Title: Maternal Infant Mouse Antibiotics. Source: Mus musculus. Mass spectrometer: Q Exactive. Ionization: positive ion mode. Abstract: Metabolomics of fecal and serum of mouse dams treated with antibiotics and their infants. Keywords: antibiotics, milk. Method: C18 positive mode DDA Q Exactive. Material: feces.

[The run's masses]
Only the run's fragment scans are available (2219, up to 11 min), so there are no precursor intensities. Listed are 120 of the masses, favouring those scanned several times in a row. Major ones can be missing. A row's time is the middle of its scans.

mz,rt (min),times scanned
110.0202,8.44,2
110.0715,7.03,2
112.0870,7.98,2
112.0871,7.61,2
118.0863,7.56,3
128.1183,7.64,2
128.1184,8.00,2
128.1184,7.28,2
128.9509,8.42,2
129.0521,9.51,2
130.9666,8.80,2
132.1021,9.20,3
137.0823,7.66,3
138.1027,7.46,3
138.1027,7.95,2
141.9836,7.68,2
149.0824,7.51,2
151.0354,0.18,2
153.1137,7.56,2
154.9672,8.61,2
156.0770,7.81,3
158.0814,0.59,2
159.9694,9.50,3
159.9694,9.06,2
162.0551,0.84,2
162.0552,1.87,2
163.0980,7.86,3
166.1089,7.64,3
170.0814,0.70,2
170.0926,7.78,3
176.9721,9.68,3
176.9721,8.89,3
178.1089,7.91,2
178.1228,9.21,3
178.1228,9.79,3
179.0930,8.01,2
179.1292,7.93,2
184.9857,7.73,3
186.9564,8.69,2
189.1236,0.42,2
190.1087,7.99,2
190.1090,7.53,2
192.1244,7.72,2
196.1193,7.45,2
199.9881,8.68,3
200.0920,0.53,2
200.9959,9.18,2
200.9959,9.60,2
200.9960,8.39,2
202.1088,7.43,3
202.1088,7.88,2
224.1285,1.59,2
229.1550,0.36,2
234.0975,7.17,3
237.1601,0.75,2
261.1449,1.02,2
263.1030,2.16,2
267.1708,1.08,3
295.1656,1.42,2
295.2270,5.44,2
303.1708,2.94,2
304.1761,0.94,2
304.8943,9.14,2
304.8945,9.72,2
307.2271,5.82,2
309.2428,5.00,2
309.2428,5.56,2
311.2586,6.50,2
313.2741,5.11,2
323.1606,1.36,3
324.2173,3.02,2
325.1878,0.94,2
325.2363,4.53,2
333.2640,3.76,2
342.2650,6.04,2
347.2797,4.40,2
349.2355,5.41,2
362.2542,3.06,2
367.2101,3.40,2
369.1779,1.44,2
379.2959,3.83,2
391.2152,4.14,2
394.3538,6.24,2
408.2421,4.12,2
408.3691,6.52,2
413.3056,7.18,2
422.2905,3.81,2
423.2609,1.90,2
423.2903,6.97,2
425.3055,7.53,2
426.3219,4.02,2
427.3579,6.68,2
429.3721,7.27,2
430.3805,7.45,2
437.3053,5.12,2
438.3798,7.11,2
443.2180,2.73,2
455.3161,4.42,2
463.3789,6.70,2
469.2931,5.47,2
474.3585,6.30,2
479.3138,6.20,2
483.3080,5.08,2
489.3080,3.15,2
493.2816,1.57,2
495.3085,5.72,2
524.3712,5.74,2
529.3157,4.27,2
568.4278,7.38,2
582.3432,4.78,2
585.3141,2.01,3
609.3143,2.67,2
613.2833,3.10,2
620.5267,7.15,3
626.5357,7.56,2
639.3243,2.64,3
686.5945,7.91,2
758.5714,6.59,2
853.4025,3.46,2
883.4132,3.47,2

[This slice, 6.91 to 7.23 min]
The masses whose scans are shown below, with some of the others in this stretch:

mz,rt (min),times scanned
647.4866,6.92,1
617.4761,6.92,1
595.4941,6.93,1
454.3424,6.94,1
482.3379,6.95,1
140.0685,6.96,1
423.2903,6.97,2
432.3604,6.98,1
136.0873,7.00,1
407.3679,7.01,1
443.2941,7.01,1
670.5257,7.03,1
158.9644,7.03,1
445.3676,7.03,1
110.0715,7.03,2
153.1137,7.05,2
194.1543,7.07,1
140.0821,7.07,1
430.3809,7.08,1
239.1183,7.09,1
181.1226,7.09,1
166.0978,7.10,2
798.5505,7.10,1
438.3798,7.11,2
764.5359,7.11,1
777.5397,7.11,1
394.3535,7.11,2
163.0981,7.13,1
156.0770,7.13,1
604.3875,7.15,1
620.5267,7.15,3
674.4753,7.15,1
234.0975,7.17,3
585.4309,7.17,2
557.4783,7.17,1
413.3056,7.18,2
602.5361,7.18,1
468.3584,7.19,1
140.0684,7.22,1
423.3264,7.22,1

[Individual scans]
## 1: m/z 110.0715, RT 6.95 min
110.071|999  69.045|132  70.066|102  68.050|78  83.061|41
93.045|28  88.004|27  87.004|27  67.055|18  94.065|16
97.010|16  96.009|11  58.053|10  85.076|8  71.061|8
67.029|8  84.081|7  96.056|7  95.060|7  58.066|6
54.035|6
Ion formula C5H8N3+; adduct and structure open. (p = 1.00).
Peak assignments:
- m/z 110.071 C5H8N3+ (precursor)
- m/z 96.056 C4H6N3+ (CH2 lost)
- m/z 93.045 C5H5N2+ (NH3 lost)
- m/z 83.061 C4H7N2+ (HCN lost)
- m/z 71.061 C3H7N2+ (C2HN lost)
- m/z 70.066 C4H8N+ (CN2 lost)
- m/z 69.045 C3H5N2+ (C2H3N lost)
- m/z 68.050 C4H6N+ (CH2N2 lost)
- m/z 67.029 C3H3N2+ (C2H5N lost)
- m/z 54.035 C3H4N+ (C2H4N2 lost)

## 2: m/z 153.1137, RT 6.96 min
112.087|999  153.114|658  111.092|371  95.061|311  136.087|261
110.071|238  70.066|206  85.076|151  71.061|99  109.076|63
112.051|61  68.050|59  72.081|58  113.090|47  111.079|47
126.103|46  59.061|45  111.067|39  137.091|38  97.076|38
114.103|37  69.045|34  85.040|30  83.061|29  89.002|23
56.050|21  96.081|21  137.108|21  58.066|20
Ion formula C7H13N4+; adduct and structure open. (p = 0.98).
Peak assignments:
- m/z 153.114 C7H13N4+ (precursor)
- m/z 136.087 C7H10N3+ (NH3 lost)
- m/z 126.103 C6H12N3+ (HCN lost)
- m/z 112.087 C5H10N3+ (C2H3N lost)
- m/z 111.092 C6H11N2+ (CH2N2 lost)
- m/z 110.071 C5H8N3+ (C2H5N lost)
- m/z 109.076 C6H9N2+ (CH4N2 lost)
- m/z 95.061 C5H7N2+ (C2H6N2 lost)
- m/z 85.076 C4H9N2+ (C3H4N2 lost)
- m/z 72.081 C4H10N+ (C3H3N3 lost)
- m/z 71.061 C3H7N2+ (C4H6N2 lost)
- m/z 70.066 C4H8N+ (C3H5N3 lost)
- m/z 68.050 C4H6N+ (C3H7N3 lost)
- m/z 59.061 C2H7N2+ (C5H6N2 lost)

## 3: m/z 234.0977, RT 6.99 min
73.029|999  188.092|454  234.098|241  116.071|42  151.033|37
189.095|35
Ion formula C9H16NO6+; adduct and structure open. (p = 0.99). Likely class: Carboxylic acids and derivatives.
Possible structures for C9H15NO6 [M+H]+ (probability):
- 2-[bis(2-formyloxyethyl)amino]ethyl formate, O=COCCN(CCOC=O)CCOC=O: 0.42
- 3-[bis(2-formyloxyethyl)amino]propanoic acid, O=COCCN(CCOC=O)CCC(=O)O: 0.05
- 3-[bis(2-carboxyethyl)amino]propanoic acid, O=C(O)CCN(CCC(=O)O)CCC(=O)O: 0.04
- not listed: 0.49
Peak assignments:
- m/z 234.098 C9H16NO6+ (precursor)
- m/z 188.092 C8H14NO4+ (CH2O2 lost)
- m/z 116.071 C5H10NO2+ (C4H6O4 lost)
- m/z 73.029 C3H5O2+ (C6H11NO4 lost)

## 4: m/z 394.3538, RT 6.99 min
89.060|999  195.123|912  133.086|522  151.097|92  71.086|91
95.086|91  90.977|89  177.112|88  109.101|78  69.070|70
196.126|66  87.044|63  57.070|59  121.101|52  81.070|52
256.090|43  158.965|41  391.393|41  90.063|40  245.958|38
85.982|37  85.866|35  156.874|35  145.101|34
C21H48NO5+; most likely C21H44O5 as [M+NH4]+. No structure assigned. (p = 0.96).
Possible structures for C21H44O5 [M+NH4]+ (probability):
- 2-[2-[2-(2-tridecoxyethoxy)ethoxy]ethoxy]ethanol, CCCCCCCCCCCCCOCCOCCOCCOCCO: 0.13
- 2-[2-[2-(2-tridecan-7-yloxyethoxy)ethoxy]ethoxy]ethanol, CCCCCCC(CCCCCC)OCCOCCOCCOCCO: 0.06
- CCCCCCCCCCCC(C)OCCOCCOCCOCCO (in silico): 0.04
- not listed: 0.77
Peak assignments:
- m/z 195.123 C8H19O5+ (C13H29N lost)
- m/z 151.097 C6H15O4+
- m/z 109.101 C8H13+
- m/z 95.086 C7H11+
- m/z 87.044 C4H7O2+
- m/z 81.070 C6H9+
- m/z 71.086 C5H11+
- m/z 69.070 C5H9+
- m/z 57.070 C4H9+

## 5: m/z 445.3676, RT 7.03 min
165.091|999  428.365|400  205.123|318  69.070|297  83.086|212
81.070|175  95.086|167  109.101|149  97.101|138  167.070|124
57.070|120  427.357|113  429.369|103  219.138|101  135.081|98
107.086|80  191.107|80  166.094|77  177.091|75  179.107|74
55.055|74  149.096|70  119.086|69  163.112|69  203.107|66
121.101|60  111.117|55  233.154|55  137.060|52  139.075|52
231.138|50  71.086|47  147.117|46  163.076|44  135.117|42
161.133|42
Ion formula C29H49O3+; adduct and structure open. (p = 1.00). Likely class: Prenol lipids.
Peak assignments:
- m/z 428.365 C29H48O2+•
- m/z 427.357 C29H47O2+ (H2O lost)
- m/z 233.154 C15H21O2+
- m/z 231.138 C15H19O2+
- m/z 219.138 C14H19O2+
- m/z 205.123 C13H17O2+
- m/z 203.107 C13H15O2+
- m/z 191.107 C12H15O2+
- m/z 179.107 C11H15O2+
- m/z 177.091 C11H13O2+
- m/z 167.070 C9H11O3+
- m/z 165.091 C10H13O2+
- m/z 163.112 C11H15O+
- m/z 163.076 C10H11O2+
- m/z 161.133 C12H17+
- m/z 149.096 C10H13O+
- m/z 147.117 C11H15+
- m/z 139.075 C8H11O2+
- m/z 137.060 C8H9O2+
- m/z 135.117 C10H15+
- m/z 135.081 C9H11O+
- m/z 119.086 C9H11+
- m/z 111.117 C8H15+
- m/z 109.101 C8H13+
- m/z 107.086 C8H11+
- m/z 97.101 C7H13+
- m/z 95.086 C7H11+
- m/z 83.086 C6H11+
- m/z 81.070 C6H9+
- m/z 71.086 C5H11+
- m/z 69.070 C5H9+
- m/z 57.070 C4H9+
- m/z 55.055 C4H7+

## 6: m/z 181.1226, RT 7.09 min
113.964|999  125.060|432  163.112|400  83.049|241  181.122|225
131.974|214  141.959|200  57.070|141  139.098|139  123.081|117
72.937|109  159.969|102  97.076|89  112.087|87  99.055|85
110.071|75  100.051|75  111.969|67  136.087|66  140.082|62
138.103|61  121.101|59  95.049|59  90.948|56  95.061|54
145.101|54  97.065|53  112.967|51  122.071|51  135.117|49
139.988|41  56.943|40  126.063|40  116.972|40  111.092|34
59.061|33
C11H17O2+; most likely C11H16O2 as [M+H]+. No structure assigned. Much of the strong signal is not assigned to this ion.

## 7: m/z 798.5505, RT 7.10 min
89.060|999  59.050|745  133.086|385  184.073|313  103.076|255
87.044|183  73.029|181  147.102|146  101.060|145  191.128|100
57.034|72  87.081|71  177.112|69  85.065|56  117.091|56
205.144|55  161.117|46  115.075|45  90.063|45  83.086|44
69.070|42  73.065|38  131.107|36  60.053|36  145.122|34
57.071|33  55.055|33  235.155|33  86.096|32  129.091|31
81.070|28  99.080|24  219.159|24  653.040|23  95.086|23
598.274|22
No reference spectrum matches. No formula scored well. By mass alone: 147.102 C7H15O3+, 133.086 C6H13O3+, 117.091 C6H13O2+, 103.076 C5H11O2+, 101.060 C5H9O2+, 89.060 C4H9O2+, 87.081 C5H11O+, 87.044 C4H7O2+, 85.065 C5H9O+, 73.029 C3H5O2+, 59.050 C3H7O+, 57.034 C3H5O+. Possible markers: 133.086 (polyethylene glycol unit), 89.060 (polyethylene glycol unit).

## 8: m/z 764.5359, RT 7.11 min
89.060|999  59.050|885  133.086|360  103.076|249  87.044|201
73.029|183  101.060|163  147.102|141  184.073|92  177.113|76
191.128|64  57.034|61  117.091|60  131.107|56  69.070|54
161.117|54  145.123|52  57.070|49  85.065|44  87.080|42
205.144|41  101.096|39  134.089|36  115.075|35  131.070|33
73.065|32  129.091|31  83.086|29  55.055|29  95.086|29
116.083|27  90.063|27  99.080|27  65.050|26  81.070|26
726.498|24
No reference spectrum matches. No formula scored well. By mass alone: 161.117 C8H17O3+, 147.102 C7H15O3+, 145.123 C8H17O2+, 133.086 C6H13O3+, 131.107 C7H15O2+, 117.091 C6H13O2+, 103.076 C5H11O2+, 101.060 C5H9O2+, 89.060 C4H9O2+, 87.044 C4H7O2+, 73.029 C3H5O2+, 69.070 C5H9+, 59.050 C3H7O+, 57.034 C3H5O+. Possible markers: 133.086 (polyethylene glycol unit), 89.060 (polyethylene glycol unit).

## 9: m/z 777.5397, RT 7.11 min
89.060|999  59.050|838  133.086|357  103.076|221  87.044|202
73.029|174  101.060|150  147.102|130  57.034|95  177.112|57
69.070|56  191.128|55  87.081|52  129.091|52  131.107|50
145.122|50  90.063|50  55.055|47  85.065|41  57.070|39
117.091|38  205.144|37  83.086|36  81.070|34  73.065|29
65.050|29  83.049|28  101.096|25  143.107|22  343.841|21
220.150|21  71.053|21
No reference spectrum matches. No formula scored well. By mass alone: 147.102 C7H15O3+, 145.122 C8H17O2+, 133.086 C6H13O3+, 131.107 C7H15O2+, 129.091 C7H13O2+, 103.076 C5H11O2+, 101.060 C5H9O2+, 89.060 C4H9O2+, 87.081 C5H11O+, 87.044 C4H7O2+, 73.029 C3H5O2+, 69.070 C5H9+, 59.050 C3H7O+, 57.034 C3H5O+. Possible markers: 133.086 (polyethylene glycol unit), 89.060 (polyethylene glycol unit).

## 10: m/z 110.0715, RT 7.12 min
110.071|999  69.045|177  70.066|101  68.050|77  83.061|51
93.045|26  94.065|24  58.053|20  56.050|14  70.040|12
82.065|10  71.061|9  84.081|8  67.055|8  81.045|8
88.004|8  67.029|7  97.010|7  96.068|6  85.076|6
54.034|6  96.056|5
Ion formula C5H8N3+; adduct and structure open. (p = 1.00).
Peak assignments:
- m/z 110.071 C5H8N3+ (precursor)
- m/z 93.045 C5H5N2+ (NH3 lost)
- m/z 83.061 C4H7N2+ (HCN lost)
- m/z 81.045 C4H5N2+ (CH3N lost)
- m/z 71.061 C3H7N2+ (C2HN lost)
- m/z 70.066 C4H8N+ (CN2 lost)
- m/z 69.045 C3H5N2+ (C2H3N lost)
- m/z 68.050 C4H6N+ (CH2N2 lost)
- m/z 56.050 C3H6N+ (C2H2N2 lost)

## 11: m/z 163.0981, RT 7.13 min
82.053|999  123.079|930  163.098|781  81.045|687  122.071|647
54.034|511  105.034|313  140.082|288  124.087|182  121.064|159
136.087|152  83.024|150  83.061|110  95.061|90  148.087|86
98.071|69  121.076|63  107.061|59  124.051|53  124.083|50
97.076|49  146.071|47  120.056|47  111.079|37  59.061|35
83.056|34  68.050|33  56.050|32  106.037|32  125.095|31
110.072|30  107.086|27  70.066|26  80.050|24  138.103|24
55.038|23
Ion formula C8H11N4+; adduct and structure open. (p = 1.00).
Peak assignments:
- m/z 163.098 C8H11N4+ (precursor)
- m/z 146.071 C8H8N3+ (NH3 lost)
- m/z 136.087 C7H10N3+ (HCN lost)
- m/z 124.087 C6H10N3+ (C2HN lost)
- m/z 123.079 C6H9N3+•
- m/z 122.071 C6H8N3+ (C2H3N lost)
- m/z 121.076 C7H9N2+ (CH2N2 lost)
- m/z 121.064 C6H7N3+•
- m/z 120.056 C6H6N3+ (C2H5N lost)
- m/z 107.061 C6H7N2+ (C2H4N2 lost)
- m/z 98.071 C4H8N3+ (C4H3N lost)
- m/z 97.076 C5H9N2+ (C3H2N2 lost)
- m/z 95.061 C5H7N2+ (C3H4N2 lost)
- m/z 83.061 C4H7N2+ (C4H4N2 lost)
- m/z 81.045 C4H5N2+ (C4H6N2 lost)
- m/z 54.034 C3H4N+ (C5H7N3 lost)

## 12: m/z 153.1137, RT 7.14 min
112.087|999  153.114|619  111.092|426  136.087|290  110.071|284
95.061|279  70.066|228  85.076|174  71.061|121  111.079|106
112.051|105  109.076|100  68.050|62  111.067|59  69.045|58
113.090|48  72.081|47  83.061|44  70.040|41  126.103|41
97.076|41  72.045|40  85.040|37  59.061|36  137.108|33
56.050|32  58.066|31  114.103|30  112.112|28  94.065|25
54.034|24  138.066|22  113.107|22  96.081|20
Ion formula C7H13N4+; adduct and structure open. (p = 0.98).
Peak assignments:
- m/z 153.114 C7H13N4+ (precursor)
- m/z 136.087 C7H10N3+ (NH3 lost)
- m/z 126.103 C6H12N3+ (HCN lost)
- m/z 112.087 C5H10N3+ (C2H3N lost)
- m/z 111.092 C6H11N2+ (CH2N2 lost)
- m/z 111.067 C4H7N4+ (C3H6 lost)
- m/z 110.071 C5H8N3+ (C2H5N lost)
- m/z 109.076 C6H9N2+ (CH4N2 lost)
- m/z 97.076 C5H9N2+ (C2H4N2 lost)
- m/z 95.061 C5H7N2+ (C2H6N2 lost)
- m/z 85.076 C4H9N2+ (C3H4N2 lost)
- m/z 83.061 C4H7N2+ (C3H6N2 lost)
- m/z 72.081 C4H10N+ (C3H3N3 lost)
- m/z 71.061 C3H7N2+ (C4H6N2 lost)
- m/z 70.066 C4H8N+ (C3H5N3 lost)
- m/z 69.045 C3H5N2+ (C4H8N2 lost)
- m/z 68.050 C4H6N+ (C3H7N3 lost)

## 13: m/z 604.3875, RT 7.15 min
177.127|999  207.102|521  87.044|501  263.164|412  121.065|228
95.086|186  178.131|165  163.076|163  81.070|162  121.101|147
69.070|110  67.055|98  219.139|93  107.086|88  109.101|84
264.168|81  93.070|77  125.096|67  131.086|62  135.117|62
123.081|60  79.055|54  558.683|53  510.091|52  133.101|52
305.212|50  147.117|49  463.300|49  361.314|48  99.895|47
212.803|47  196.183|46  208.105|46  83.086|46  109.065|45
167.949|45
Likely Cc1cc(CCC(=O)OCCOCCOCCOC(=O)CCc2cc(C)c(O)c(C(C)(C)C)c2)cc(C(C)(C)C)c1O (C34H50O8, [M+NH4]+). (p = 0.81). Likely class: Benzene and substituted derivatives.
Possible structures for C34H50O8 [M+NH4]+ (probability):
- Cc1cc(CCC(=O)OCCOCCOCCOC(=O)CCc2cc(C)c(O)c(C(C)(C)C)c2)cc(C(C)(C)C)c1O: 0.81
- not listed: 0.19
Peak assignments:
- m/z 305.212 C19H29O3+
- m/z 263.164 C16H23O3+ (*CCOC(=O)CCc1cc(C)c(O)c(C(C)(C)C)c1)
- m/z 219.139 C14H19O2+ (*C(=O)CCc1cc(C)c(O)c(C(C)(C)C)c1)
- m/z 207.102 C12H15O3+
- m/z 177.127 C12H17O+ (*Cc1cc(C)c(O)c(C(C)(C)C)c1)
- m/z 163.076 C10H11O2+
- m/z 147.117 C11H15+
- m/z 135.117 C10H15+
- m/z 133.101 C10H13+
- m/z 131.086 C10H11+
- m/z 125.096 C8H13O+
- m/z 123.081 C8H11O+
- m/z 121.065 C8H9O+
- m/z 109.101 C8H13+
- m/z 109.065 C7H9O+
- m/z 107.086 C8H11+
- m/z 95.086 C7H11+
- m/z 93.070 C7H9+
- m/z 87.044 C4H7O2+
- m/z 83.086 C6H11+
- m/z 81.070 C6H9+
- m/z 79.055 C6H7+
- m/z 69.070 C5H9+
- m/z 67.055 C5H7+

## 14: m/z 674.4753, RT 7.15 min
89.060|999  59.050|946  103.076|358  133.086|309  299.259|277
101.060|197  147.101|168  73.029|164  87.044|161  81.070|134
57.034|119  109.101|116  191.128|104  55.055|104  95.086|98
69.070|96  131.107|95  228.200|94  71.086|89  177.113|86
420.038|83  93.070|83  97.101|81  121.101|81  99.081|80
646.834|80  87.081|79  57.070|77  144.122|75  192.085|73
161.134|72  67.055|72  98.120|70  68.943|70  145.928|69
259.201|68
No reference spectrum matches. Formula candidates: C36H69NO8P+, score 0.80. Top candidate: [M+H]+ of C36H68NO8P. If C36H69NO8P+: fragment formulas: 299.259 C18H35O3+, 191.128 C9H19O4+, 161.134 C12H17+, 147.101 C7H15O3+, 131.107 C7H15O2+, 109.101 C8H13+, 103.076 C5H11O2+, 101.060 C5H9O2+, 99.081 C6H11O+, 97.101 C7H13+, 95.086 C7H11+, 93.070 C7H9+, 87.081 C5H11O+, 87.044 C4H7O2+, 81.070 C6H9+, 73.029 C3H5O2+, 71.086 C5H11+, 69.070 C5H9+, 67.055 C5H7+, 59.050 C3H7O+, 57.070 C4H9+, 57.034 C3H5O+, 55.055 C4H7+.

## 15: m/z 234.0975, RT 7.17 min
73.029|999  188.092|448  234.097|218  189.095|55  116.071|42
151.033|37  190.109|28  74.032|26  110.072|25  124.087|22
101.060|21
Ion formula C9H16NO6+; adduct and structure open. (p = 0.99). Likely class: Carboxylic acids and derivatives.
Possible structures for C9H15NO6 [M+H]+ (probability):
- 2-[bis(2-formyloxyethyl)amino]ethyl formate, O=COCCN(CCOC=O)CCOC=O: 0.42
- 3-[bis(2-formyloxyethyl)amino]propanoic acid, O=COCCN(CCOC=O)CCC(=O)O: 0.05
- 3-[bis(2-carboxyethyl)amino]propanoic acid, O=C(O)CCN(CCC(=O)O)CCC(=O)O: 0.04
- not listed: 0.49
Peak assignments:
- m/z 234.097 C9H16NO6+ (precursor)
- m/z 188.092 C8H14NO4+ (CH2O2 lost)
- m/z 116.071 C5H10NO2+ (C4H6O4 lost)
- m/z 73.029 C3H5O2+ (C6H11NO4 lost)

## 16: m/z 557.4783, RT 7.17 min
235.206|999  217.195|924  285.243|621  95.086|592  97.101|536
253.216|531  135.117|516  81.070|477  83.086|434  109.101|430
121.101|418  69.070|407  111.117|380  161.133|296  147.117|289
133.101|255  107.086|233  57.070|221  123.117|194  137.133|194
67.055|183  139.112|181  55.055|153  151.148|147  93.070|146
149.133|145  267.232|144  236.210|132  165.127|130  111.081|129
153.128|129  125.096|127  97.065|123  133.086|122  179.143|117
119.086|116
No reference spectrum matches. No formula scored well. By mass alone: 165.127 C11H17O+, 161.133 C12H17+, 153.128 C10H17O+, 151.148 C11H19+, 149.133 C11H17+, 147.117 C11H15+, 139.112 C9H15O+, 137.133 C10H17+, 135.117 C10H15+, 133.101 C10H13+, 133.086 C6H13O3+, 125.096 C8H13O+, 123.117 C9H15+, 119.086 C9H11+, 111.117 C8H15+, 111.081 C7H11O+, 109.101 C8H13+, 107.086 C8H11+, 97.101 C7H13+, 97.065 C6H9O+, 95.086 C7H11+, 93.070 C7H9+, 83.086 C6H11+, 81.070 C6H9+, 69.070 C5H9+, 67.055 C5H7+, 57.070 C4H9+, 55.055 C4H7+.

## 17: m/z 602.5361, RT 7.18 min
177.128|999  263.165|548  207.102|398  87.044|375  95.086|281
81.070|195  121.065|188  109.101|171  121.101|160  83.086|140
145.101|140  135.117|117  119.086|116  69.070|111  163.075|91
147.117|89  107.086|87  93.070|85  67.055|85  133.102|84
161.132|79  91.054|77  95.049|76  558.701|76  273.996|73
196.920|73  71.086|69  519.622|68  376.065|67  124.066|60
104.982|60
Level 4: C35H68O6 | [M+NH4]+.
Peak assignments:
- m/z 263.165 C16H23O3+
- m/z 207.102 C12H15O3+
- m/z 177.128 C12H17O+
- m/z 163.075 C10H11O2+
- m/z 161.132 C12H17+
- m/z 147.117 C11H15+
- m/z 145.101 C11H13+
- m/z 135.117 C10H15+
- m/z 133.102 C10H13+
- m/z 121.065 C8H9O+
- m/z 119.086 C9H11+
- m/z 109.101 C8H13+
- m/z 107.086 C8H11+
- m/z 104.982 C2HO5+
- m/z 95.086 C7H11+
- m/z 95.049 C6H7O+
- m/z 93.070 C7H9+
- m/z 91.054 C7H7+
- m/z 87.044 C4H7O2+
- m/z 83.086 C6H11+
- m/z 81.070 C6H9+
- m/z 71.086 C5H11+
- m/z 69.070 C5H9+
- m/z 67.055 C5H7+

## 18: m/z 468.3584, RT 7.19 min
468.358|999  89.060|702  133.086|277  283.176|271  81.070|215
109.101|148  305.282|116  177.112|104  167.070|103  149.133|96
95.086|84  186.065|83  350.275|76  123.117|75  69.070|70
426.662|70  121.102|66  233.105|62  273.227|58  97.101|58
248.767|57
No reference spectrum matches. No formula scored well. By mass alone: 149.133 C11H17+, 133.086 C6H13O3+, 123.117 C9H15+, 109.101 C8H13+, 97.101 C7H13+, 95.086 C7H11+, 89.060 C4H9O2+, 81.070 C6H9+, 69.070 C5H9+. Possible markers: 133.086 (polyethylene glycol unit), 89.060 (polyethylene glycol unit).

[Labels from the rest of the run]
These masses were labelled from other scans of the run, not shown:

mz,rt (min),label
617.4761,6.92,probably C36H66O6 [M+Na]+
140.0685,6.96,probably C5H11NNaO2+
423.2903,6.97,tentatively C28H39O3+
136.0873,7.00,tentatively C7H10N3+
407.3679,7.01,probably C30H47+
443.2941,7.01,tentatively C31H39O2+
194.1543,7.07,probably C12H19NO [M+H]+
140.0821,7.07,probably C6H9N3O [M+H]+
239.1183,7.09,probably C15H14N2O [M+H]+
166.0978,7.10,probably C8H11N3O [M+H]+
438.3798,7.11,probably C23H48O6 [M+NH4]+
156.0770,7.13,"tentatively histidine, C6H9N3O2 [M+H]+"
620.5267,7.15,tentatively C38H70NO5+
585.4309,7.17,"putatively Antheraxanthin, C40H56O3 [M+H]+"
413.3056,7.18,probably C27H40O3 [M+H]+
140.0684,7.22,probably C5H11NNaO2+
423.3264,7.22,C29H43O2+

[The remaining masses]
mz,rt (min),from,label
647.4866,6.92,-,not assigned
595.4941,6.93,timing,probably [M+H]+ of the molecule that gives 617.4761 (C36H66O6)
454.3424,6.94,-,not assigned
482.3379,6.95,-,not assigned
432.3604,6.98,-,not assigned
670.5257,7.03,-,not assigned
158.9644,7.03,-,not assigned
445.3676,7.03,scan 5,C29H49O3+
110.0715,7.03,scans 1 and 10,C5H8N3+
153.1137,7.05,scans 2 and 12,C7H13N4+
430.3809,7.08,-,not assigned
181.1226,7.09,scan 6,probably C11H16O2 [M+H]+ (the spectrum may be mixed)
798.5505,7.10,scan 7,not assigned
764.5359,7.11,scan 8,not assigned
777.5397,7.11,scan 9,not assigned
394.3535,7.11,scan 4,probably C21H44O5 [M+NH4]+
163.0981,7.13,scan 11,C8H11N4+
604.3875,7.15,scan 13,"likely Cc1cc(CCC(=O)OCCOCCOCCOC(=O)CCc2cc(C)c(O)c(C(C)(C)C)c2)cc(C(C)(C)C)c1O, C34H50O8 [M+NH4]+, usually a lab contaminant"
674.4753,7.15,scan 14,not assigned
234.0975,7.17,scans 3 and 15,C9H16NO6+
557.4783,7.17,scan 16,not assigned
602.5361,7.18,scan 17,probably C35H68O6 [M+NH4]+
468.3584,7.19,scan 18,not assigned

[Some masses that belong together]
- At 6.92 min, 2 masses probably come from one molecule, C36H66O6: 617.4761 [M+Na]+ and 595.4941 [M+H]+.